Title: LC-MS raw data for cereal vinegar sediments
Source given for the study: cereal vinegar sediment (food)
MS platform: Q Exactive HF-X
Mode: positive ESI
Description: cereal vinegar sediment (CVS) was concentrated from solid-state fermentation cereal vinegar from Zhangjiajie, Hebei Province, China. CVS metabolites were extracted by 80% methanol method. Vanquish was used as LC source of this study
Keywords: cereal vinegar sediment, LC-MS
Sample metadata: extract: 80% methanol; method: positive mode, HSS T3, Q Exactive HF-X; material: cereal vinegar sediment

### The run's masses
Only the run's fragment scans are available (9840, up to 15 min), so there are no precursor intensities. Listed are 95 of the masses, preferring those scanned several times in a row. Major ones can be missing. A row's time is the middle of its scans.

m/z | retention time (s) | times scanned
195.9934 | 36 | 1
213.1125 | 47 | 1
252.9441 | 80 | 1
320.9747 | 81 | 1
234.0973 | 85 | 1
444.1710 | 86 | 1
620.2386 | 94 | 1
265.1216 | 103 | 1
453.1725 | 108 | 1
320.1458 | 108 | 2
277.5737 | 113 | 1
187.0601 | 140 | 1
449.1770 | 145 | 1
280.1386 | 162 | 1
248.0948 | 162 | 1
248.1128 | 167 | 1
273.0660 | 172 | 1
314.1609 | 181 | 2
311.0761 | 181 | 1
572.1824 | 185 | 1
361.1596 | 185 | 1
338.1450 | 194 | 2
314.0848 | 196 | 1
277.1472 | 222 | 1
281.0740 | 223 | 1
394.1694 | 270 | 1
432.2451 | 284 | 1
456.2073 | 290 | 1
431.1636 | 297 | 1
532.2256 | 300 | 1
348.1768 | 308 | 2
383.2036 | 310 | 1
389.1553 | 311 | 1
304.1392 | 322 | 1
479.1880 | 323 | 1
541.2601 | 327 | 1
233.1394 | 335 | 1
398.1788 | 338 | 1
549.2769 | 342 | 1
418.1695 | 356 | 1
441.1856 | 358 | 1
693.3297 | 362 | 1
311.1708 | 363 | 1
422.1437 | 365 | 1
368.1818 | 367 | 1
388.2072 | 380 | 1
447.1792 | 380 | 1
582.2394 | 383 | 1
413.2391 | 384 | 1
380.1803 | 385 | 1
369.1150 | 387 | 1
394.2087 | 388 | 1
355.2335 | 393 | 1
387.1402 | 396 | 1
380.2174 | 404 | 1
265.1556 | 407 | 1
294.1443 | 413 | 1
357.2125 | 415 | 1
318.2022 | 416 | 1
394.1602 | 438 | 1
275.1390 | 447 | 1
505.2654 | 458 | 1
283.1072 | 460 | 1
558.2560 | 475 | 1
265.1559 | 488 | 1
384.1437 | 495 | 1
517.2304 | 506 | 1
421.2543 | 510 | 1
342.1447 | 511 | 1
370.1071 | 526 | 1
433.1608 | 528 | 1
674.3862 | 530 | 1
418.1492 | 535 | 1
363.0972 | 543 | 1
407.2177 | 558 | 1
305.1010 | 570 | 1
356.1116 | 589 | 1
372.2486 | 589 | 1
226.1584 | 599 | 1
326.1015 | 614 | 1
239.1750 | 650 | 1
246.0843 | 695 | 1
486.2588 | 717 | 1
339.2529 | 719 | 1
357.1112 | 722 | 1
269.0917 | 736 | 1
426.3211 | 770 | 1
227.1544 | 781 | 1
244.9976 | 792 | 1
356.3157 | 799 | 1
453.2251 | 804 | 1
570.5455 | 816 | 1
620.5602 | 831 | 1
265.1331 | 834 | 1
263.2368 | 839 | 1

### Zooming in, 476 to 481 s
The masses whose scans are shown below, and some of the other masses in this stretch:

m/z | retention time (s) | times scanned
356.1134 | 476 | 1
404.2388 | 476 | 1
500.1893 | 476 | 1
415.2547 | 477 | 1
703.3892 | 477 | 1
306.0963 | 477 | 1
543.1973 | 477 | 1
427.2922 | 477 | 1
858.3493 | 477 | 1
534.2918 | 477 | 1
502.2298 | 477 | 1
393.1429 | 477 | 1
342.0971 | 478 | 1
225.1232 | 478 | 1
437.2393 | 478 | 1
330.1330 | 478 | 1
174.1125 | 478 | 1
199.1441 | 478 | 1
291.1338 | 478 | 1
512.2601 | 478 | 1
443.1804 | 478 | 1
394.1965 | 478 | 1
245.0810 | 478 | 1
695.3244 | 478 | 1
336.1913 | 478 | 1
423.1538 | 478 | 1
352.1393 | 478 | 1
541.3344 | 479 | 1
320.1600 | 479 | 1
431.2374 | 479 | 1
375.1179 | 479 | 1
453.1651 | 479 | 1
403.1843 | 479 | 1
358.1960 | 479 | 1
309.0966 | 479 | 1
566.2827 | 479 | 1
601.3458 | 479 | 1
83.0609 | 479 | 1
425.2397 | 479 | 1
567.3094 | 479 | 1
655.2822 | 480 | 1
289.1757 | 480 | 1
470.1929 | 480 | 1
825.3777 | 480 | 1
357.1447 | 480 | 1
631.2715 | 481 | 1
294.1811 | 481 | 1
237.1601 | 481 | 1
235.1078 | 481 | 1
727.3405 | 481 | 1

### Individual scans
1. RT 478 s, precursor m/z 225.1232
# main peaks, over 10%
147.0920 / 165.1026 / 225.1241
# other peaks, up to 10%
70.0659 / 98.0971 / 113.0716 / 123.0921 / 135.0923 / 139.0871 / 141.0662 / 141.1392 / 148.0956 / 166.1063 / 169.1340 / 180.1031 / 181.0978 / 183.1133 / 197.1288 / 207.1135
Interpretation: C11H17N2O3+; most likely C11H16N2O3 as [M+H]+. No structure assigned.
Peak assignments: 147.0920 C9H11N2+ (loss of C2H6O3) | 165.1026 C9H13N2O+ (loss of C2H4O2) | 183.1133 C9H15N2O2+ (loss of C2H2O) | 207.1135 C11H15N2O2+ (loss of H2O) | 225.1241 C11H17N2O3+ (precursor)

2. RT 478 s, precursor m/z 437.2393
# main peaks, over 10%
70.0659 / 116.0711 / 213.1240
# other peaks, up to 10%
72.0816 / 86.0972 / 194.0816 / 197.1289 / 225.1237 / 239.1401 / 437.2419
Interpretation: C21H33N4O6+; most likely C21H32N4O6 as [M+H]+. No structure assigned. Class: Polypeptides.
Structure candidates for C21H32N4O6 [M+H]+, most likely first: CCC(C)C(NC(=O)C1CCC(=O)N1)C(=O)N1CCCC1C(=O)N1CCCC1C(=O)O (in silico), p=0.07 | CC(C)CC(NC(=O)C1CCC(=O)N1)C(=O)N1CCCC1C(=O)N1CCCC1C(=O)O (in silico), p=0.04 | other, p=0.89
Peak assignments: 70.0659 C4H8N+ | 86.0972 C5H12N+ | 116.0711 C5H10NO2+ | 197.1289 C10H17N2O2+ | 213.1240 C10H17N2O3+ | 437.2419 C21H33N4O6+ (precursor)

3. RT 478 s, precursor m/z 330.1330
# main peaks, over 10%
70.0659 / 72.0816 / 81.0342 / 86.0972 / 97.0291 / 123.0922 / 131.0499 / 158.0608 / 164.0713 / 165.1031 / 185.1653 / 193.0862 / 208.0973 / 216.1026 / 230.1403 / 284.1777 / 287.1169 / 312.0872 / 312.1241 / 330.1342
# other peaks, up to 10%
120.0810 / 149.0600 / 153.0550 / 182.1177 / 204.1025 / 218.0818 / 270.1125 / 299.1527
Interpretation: Ion formula probably C18H20NO5+.
Peak assignments: 70.0659 C4H8N+ | 72.0816 C4H10N+ | 81.0342 C5H5O+ | 86.0972 C5H12N+ | 97.0291 C5H5O2+ | 120.0810 C8H10N+ | 131.0499 C9H7O+ | 149.0600 C9H9O2+ | 153.0550 C8H9O3+ | 158.0608 C10H8NO+ | 164.0713 C9H10NO2+ | 182.1177 C10H16NO2+ | 193.0862 C11H13O3+ | 204.1025 C12H14NO2+ | 208.0973 C11H14NO3+ | 216.1026 C13H14NO2+ | 218.0818 C12H12NO3+ | 287.1169 C16H17NO4+• | 312.1241 C18H18NO4+ (loss of H2O) | 330.1342 C18H20NO5+ (precursor)

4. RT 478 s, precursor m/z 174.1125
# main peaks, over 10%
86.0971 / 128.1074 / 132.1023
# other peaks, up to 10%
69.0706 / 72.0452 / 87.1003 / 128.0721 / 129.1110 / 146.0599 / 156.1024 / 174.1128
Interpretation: Ion formula C8H16NO3+; adduct and structure open. Class: Carboxylic acids and derivatives.
Peak assignments: 86.0971 C5H12N+ (loss of C3H4O3) | 128.1074 C7H14NO+ (loss of CH2O2) | 132.1023 C6H14NO2+ (loss of C2H2O) | 174.1128 C8H16NO3+ (precursor)

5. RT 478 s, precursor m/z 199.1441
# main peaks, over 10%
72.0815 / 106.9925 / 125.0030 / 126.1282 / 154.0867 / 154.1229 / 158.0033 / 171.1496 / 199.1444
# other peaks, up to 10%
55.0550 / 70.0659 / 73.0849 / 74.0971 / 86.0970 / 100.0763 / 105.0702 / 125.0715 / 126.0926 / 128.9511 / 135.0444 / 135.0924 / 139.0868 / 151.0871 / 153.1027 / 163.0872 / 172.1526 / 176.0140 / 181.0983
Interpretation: Ion formula C10H19N2O2+; adduct and structure open. Class: Carboxylic acids and derivatives.
Peak assignments: 72.0815 C4H10N+ | 100.0763 C5H10NO+ (loss of C5H9NO) | 126.1282 C8H16N+ (loss of C2H3NO2) | 151.0871 C8H11N2O+ | 153.1027 C8H13N2O+ (loss of C2H6O) | 154.0867 C8H12NO2+ (loss of C2H7N) | 154.1229 C9H16NO+ (loss of CH3NO) | 171.1496 C9H19N2O+ (loss of CO) | 199.1444 C10H19N2O2+ (precursor)

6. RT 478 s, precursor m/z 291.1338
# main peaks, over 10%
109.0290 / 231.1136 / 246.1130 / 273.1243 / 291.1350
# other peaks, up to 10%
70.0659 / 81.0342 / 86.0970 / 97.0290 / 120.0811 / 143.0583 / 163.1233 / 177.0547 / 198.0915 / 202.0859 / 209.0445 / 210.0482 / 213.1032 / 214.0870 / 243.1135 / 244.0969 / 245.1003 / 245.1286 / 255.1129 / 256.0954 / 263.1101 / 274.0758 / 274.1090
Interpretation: Ion formula C15H19N2O4+; adduct and structure open.
Peak assignments: 70.0659 C4H8N+ | 81.0342 C5H5O+ | 86.0970 C5H12N+ | 97.0290 C5H5O2+ | 109.0290 C6H5O2+ | 120.0811 C8H10N+ | 177.0547 C10H9O3+ | 213.1032 C13H13N2O+ (loss of C2H6O3) | 214.0870 C13H12NO2+ (loss of C2H7NO2) | 231.1136 C13H15N2O2+ (loss of C2H4O2) | 243.1135 C14H15N2O2+ (loss of CH4O2) | 246.1130 C14H16NO3+ (loss of CH3NO) | 273.1243 C15H17N2O3+ (loss of H2O) | 274.1090 C15H16NO4+ (loss of NH3) | 291.1350 C15H19N2O4+ (precursor)

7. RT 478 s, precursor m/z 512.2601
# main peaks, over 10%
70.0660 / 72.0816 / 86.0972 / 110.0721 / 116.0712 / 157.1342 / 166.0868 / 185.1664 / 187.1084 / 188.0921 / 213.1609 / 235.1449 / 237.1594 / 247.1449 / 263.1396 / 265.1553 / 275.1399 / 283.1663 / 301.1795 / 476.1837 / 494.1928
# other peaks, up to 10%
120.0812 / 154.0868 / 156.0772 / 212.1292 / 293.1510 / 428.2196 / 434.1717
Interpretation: Small ions: 157.1342 C8H17N2O+, 156.0772 C6H10N3O2+, 154.0868 C8H12NO2+, 120.0812 C8H10N+, 116.0712 C5H10NO2+, 110.0721 C5H8N3+, 86.0972 C5H12N+, 72.0816 C4H10N+, 70.0660 C4H8N+. Formula candidates: C24H38N3O9+ 0.41.

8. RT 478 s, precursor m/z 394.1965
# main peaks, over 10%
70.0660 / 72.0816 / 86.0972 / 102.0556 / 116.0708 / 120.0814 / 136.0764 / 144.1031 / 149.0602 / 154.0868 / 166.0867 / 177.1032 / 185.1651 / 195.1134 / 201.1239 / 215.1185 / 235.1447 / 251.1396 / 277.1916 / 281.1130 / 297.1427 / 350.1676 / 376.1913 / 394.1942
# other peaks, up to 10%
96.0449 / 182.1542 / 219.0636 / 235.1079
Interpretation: Formula candidates: C19H28N3O6+ 0.62. The first would be C19H27N3O6 as [M+H]+. If C19H28N3O6+: assigned product ions: 277.1916 C16H25N2O2+, 251.1396 C13H19N2O3+, 235.1447 C13H19N2O2+, 235.1079 C12H15N2O3+, 215.1185 C13H15N2O+, 201.1239 C9H17N2O3+, 195.1134 C10H15N2O2+, 185.1651 C10H21N2O+, 182.1542 C11H20NO+, 177.1032 C10H13N2O+, 166.0867 C9H12NO2+, 154.0868 C8H12NO2+, 149.0602 C9H9O2+, 144.1031 C7H14NO2+, 136.0764 C8H10NO+, 120.0814 C8H10N+, 116.0708 C5H10NO2+, 102.0556 C4H8NO2+, 96.0449 C5H6NO+, 86.0972 C5H12N+, 72.0816 C4H10N+, 70.0660 C4H8N+. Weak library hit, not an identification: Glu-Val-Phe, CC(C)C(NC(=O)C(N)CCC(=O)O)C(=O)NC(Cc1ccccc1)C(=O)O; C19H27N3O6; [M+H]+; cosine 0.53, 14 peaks.

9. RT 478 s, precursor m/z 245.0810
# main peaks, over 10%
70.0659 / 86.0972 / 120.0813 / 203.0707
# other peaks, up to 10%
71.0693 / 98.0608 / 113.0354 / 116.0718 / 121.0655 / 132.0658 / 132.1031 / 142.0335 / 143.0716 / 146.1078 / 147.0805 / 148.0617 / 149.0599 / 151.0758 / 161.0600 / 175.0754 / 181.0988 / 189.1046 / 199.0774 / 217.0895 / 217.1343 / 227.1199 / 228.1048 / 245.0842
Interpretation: Precursor loses C2H2O to 203.0707. Small ions: 86.0972 C5H12N+, 70.0659 C4H8N+.

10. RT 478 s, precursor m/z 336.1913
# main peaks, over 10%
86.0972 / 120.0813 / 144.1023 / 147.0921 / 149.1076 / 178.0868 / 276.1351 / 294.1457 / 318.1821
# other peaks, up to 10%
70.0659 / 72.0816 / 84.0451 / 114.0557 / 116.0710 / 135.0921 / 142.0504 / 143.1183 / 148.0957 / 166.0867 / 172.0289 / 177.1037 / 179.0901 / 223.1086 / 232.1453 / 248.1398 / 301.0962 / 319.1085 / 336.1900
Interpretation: C17H26N3O4+; most likely C17H25N3O4 as [M+H]+. No structure assigned.
Peak assignments: 70.0659 C4H8N+ | 72.0816 C4H10N+ | 86.0972 C5H12N+ | 120.0813 C8H10N+ | 142.0504 C6H8NO3+ | 143.1183 C7H15N2O+ | 144.1023 C7H14NO2+ | 147.0921 C9H11N2+ | 149.1076 C9H13N2+ | 166.0867 C9H12NO2+ | 178.0868 C10H12NO2+ | 223.1086 C11H15N2O3+ | 276.1351 C14H18N3O3+ (loss of C3H8O) | 294.1457 C14H20N3O4+ (loss of C3H6) | 318.1821 C17H24N3O3+ (loss of H2O) | 336.1900 C17H26N3O4+ (precursor)

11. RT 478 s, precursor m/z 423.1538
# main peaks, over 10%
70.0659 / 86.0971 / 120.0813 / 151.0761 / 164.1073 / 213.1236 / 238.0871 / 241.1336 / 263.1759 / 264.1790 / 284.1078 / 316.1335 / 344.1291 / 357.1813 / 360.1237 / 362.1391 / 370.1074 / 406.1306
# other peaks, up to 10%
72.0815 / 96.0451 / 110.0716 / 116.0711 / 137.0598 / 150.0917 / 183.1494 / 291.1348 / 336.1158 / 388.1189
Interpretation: Ion formula probably C23H23N2O6+.
Peak assignments: 70.0659 C4H8N+ | 72.0815 C4H10N+ | 86.0971 C5H12N+ | 96.0451 C5H6NO+ | 116.0711 C5H10NO2+ | 120.0813 C8H10N+ | 137.0598 C8H9O2+ | 150.0917 C9H12NO+ | 151.0761 C9H11O2+ | 164.1073 C10H14NO+ | 238.0871 C15H12NO2+ | 284.1078 C20H14NO+ | 291.1348 C15H19N2O4+ | 344.1291 C22H18NO3+ (loss of CH5NO3) | 360.1237 C22H18NO4+ (loss of CH5NO2) | 388.1189 C23H18NO5+ (loss of H2O + NH3) | 406.1306 C23H20NO6+ (loss of NH3)

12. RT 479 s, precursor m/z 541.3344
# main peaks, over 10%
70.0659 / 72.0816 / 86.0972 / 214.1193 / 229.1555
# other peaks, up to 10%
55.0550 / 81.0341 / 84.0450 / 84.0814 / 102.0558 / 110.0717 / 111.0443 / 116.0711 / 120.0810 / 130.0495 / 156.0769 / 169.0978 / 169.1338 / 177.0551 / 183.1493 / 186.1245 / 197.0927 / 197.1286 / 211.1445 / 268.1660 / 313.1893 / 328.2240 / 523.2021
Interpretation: C25H45N6O7+; most likely C25H44N6O7 as [M+H]+. No structure assigned.
Peak assignments: 70.0659 C4H8N+ | 72.0816 C4H10N+ | 86.0972 C5H12N+ | 110.0717 C5H8N3+ | 116.0711 C5H10NO2+ | 186.1245 C8H16N3O2+ | 197.0927 C9H13N2O3+ | 214.1193 C9H16N3O3+ | 229.1555 C11H21N2O3+

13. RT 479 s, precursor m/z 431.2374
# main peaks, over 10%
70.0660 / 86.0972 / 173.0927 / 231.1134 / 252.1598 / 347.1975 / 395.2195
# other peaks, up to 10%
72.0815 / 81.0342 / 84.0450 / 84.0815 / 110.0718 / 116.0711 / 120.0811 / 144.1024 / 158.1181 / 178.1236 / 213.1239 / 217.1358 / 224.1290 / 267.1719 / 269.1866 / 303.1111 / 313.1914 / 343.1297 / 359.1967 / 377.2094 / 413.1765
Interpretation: Small ions: 173.0927 C7H13N2O3+, 144.1024 C7H14NO2+, 120.0811 C8H10N+, 86.0972 C5H12N+, 72.0815 C4H10N+, 70.0660 C4H8N+.

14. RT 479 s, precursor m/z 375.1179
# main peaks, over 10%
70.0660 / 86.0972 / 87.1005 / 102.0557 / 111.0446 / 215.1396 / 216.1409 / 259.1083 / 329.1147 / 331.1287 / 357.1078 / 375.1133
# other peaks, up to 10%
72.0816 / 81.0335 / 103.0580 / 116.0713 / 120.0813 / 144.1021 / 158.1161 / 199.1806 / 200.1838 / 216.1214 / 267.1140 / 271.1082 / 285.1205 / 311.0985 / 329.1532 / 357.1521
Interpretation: Precursor loses CO2 to 331.1287, CH2O2 to 329.1147. Small ions: 144.1021 C7H14NO2+, 120.0813 C8H10N+, 116.0713 C5H10NO2+, 111.0446 C6H7O2+, 102.0557 C4H8NO2+, 86.0972 C5H12N+, 72.0816 C4H10N+, 70.0660 C4H8N+. Formula candidates: C19H20FN2O3S+ 0.40.

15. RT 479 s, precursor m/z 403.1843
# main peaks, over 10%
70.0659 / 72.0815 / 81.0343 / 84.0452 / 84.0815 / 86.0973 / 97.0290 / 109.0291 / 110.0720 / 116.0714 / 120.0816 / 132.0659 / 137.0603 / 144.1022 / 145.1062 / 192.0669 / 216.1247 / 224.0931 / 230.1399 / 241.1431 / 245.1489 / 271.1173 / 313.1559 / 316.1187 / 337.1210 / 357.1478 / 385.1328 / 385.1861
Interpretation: Small ions: 144.1022 C7H14NO2+, 132.0659 C5H10NO3+, 120.0816 C8H10N+, 116.0714 C5H10NO2+, 110.0720 C5H8N3+, 109.0291 C6H5O2+, 97.0290 C5H5O2+, 86.0973 C5H12N+, 84.0815 C5H10N+, 84.0452 C4H6NO+, 81.0343 C5H5O+, 72.0815 C4H10N+, 70.0659 C4H8N+.

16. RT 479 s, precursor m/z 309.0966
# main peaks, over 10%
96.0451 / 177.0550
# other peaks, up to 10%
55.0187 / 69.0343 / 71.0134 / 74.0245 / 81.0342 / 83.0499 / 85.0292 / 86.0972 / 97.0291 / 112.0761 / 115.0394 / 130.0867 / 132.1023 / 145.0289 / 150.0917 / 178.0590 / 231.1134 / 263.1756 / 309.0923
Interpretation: Ion formula C15H17O7+; adduct and structure open.
Peak assignments: 69.0343 C4H5O+ | 81.0342 C5H5O+ | 97.0291 C5H5O2+ | 145.0289 C9H5O2+ | 177.0550 C10H9O3+

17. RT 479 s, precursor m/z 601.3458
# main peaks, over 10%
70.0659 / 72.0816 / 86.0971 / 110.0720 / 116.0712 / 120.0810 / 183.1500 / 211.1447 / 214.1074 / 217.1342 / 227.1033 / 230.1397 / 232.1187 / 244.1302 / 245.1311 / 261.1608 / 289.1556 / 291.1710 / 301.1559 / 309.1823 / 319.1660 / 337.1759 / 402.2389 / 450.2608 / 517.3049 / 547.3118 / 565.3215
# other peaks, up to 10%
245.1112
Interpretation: Small ions: 120.0810 C8H10N+, 116.0712 C5H10NO2+, 110.0720 C5H8N3+, 86.0971 C5H12N+, 72.0816 C4H10N+, 70.0659 C4H8N+.

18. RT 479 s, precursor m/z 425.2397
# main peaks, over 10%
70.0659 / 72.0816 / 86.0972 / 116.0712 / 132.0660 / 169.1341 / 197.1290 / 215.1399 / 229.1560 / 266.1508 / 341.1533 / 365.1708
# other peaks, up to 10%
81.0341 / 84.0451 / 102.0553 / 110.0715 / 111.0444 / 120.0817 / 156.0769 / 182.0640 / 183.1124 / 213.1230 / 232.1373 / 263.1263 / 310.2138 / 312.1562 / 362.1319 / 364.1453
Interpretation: C20H33N4O6+; most likely C20H32N4O6 as [M+H]+. No structure assigned.
Peak assignments: 70.0659 C4H8N+ | 72.0816 C4H10N+ | 81.0341 C5H5O+ | 84.0451 C4H6NO+ | 86.0972 C5H12N+ | 102.0553 C4H8NO2+ | 110.0715 C5H8N3+ | 111.0444 C6H7O2+ | 116.0712 C5H10NO2+ | 120.0817 C8H10N+ | 132.0660 C5H10NO3+ | 156.0769 C6H10N3O2+ | 169.1341 C9H17N2O+ | 197.1290 C10H17N2O2+ | 215.1399 C10H19N2O3+ | 229.1560 C11H21N2O3+ | 266.1508 C13H20N3O3+ | 310.2138 C16H28N3O3+ | 312.1562 C14H22N3O5+

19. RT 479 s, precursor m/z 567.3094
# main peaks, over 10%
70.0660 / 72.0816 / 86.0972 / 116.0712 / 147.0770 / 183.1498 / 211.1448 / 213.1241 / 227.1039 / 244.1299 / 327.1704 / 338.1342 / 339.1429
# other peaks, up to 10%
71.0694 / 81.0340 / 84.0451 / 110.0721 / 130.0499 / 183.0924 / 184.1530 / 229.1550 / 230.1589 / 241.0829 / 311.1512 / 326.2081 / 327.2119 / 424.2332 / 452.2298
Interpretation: Small ions: 147.0770 C5H11N2O3+, 116.0712 C5H10NO2+, 110.0721 C5H8N3+, 86.0972 C5H12N+, 72.0816 C4H10N+, 70.0660 C4H8N+.

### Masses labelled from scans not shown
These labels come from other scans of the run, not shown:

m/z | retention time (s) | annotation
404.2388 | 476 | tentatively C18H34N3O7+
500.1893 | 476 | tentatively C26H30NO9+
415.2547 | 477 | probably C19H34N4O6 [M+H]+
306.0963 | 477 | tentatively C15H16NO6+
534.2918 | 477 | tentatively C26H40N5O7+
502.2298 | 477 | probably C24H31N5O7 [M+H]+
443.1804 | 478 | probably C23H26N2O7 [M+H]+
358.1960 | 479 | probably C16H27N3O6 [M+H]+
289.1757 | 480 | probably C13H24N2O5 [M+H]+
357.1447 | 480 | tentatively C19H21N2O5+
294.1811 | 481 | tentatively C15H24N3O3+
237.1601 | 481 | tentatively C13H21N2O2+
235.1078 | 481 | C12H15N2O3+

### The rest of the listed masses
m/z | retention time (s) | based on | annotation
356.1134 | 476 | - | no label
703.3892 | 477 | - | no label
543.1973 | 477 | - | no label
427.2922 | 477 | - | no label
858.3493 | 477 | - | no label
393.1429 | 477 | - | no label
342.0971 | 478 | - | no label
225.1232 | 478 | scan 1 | probably C11H16N2O3 [M+H]+
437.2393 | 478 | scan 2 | probably C21H32N4O6 [M+H]+
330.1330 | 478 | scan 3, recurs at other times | tentatively C18H20NO5+ (perhaps background, or a peak's tail)
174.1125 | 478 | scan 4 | C8H16NO3+
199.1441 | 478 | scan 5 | C10H19N2O2+
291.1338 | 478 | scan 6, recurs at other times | C15H19N2O4+ (perhaps background, or a peak's tail)
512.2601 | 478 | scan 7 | no label
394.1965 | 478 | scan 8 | no label
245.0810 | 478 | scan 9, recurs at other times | no label (perhaps background, or a peak's tail)
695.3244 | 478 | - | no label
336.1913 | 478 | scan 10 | probably C17H25N3O4 [M+H]+
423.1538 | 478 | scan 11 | tentatively C23H23N2O6+
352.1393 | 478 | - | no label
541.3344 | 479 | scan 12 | probably C25H44N6O7 [M+H]+
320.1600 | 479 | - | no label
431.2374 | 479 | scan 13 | no label
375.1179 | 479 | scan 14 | no label
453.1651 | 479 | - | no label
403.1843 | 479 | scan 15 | no label
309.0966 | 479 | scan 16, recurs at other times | C15H17O7+ (perhaps background, or a peak's tail)
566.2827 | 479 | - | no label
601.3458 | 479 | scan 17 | no label
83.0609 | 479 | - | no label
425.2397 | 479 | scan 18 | probably C20H32N4O6 [M+H]+
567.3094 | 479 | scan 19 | no label
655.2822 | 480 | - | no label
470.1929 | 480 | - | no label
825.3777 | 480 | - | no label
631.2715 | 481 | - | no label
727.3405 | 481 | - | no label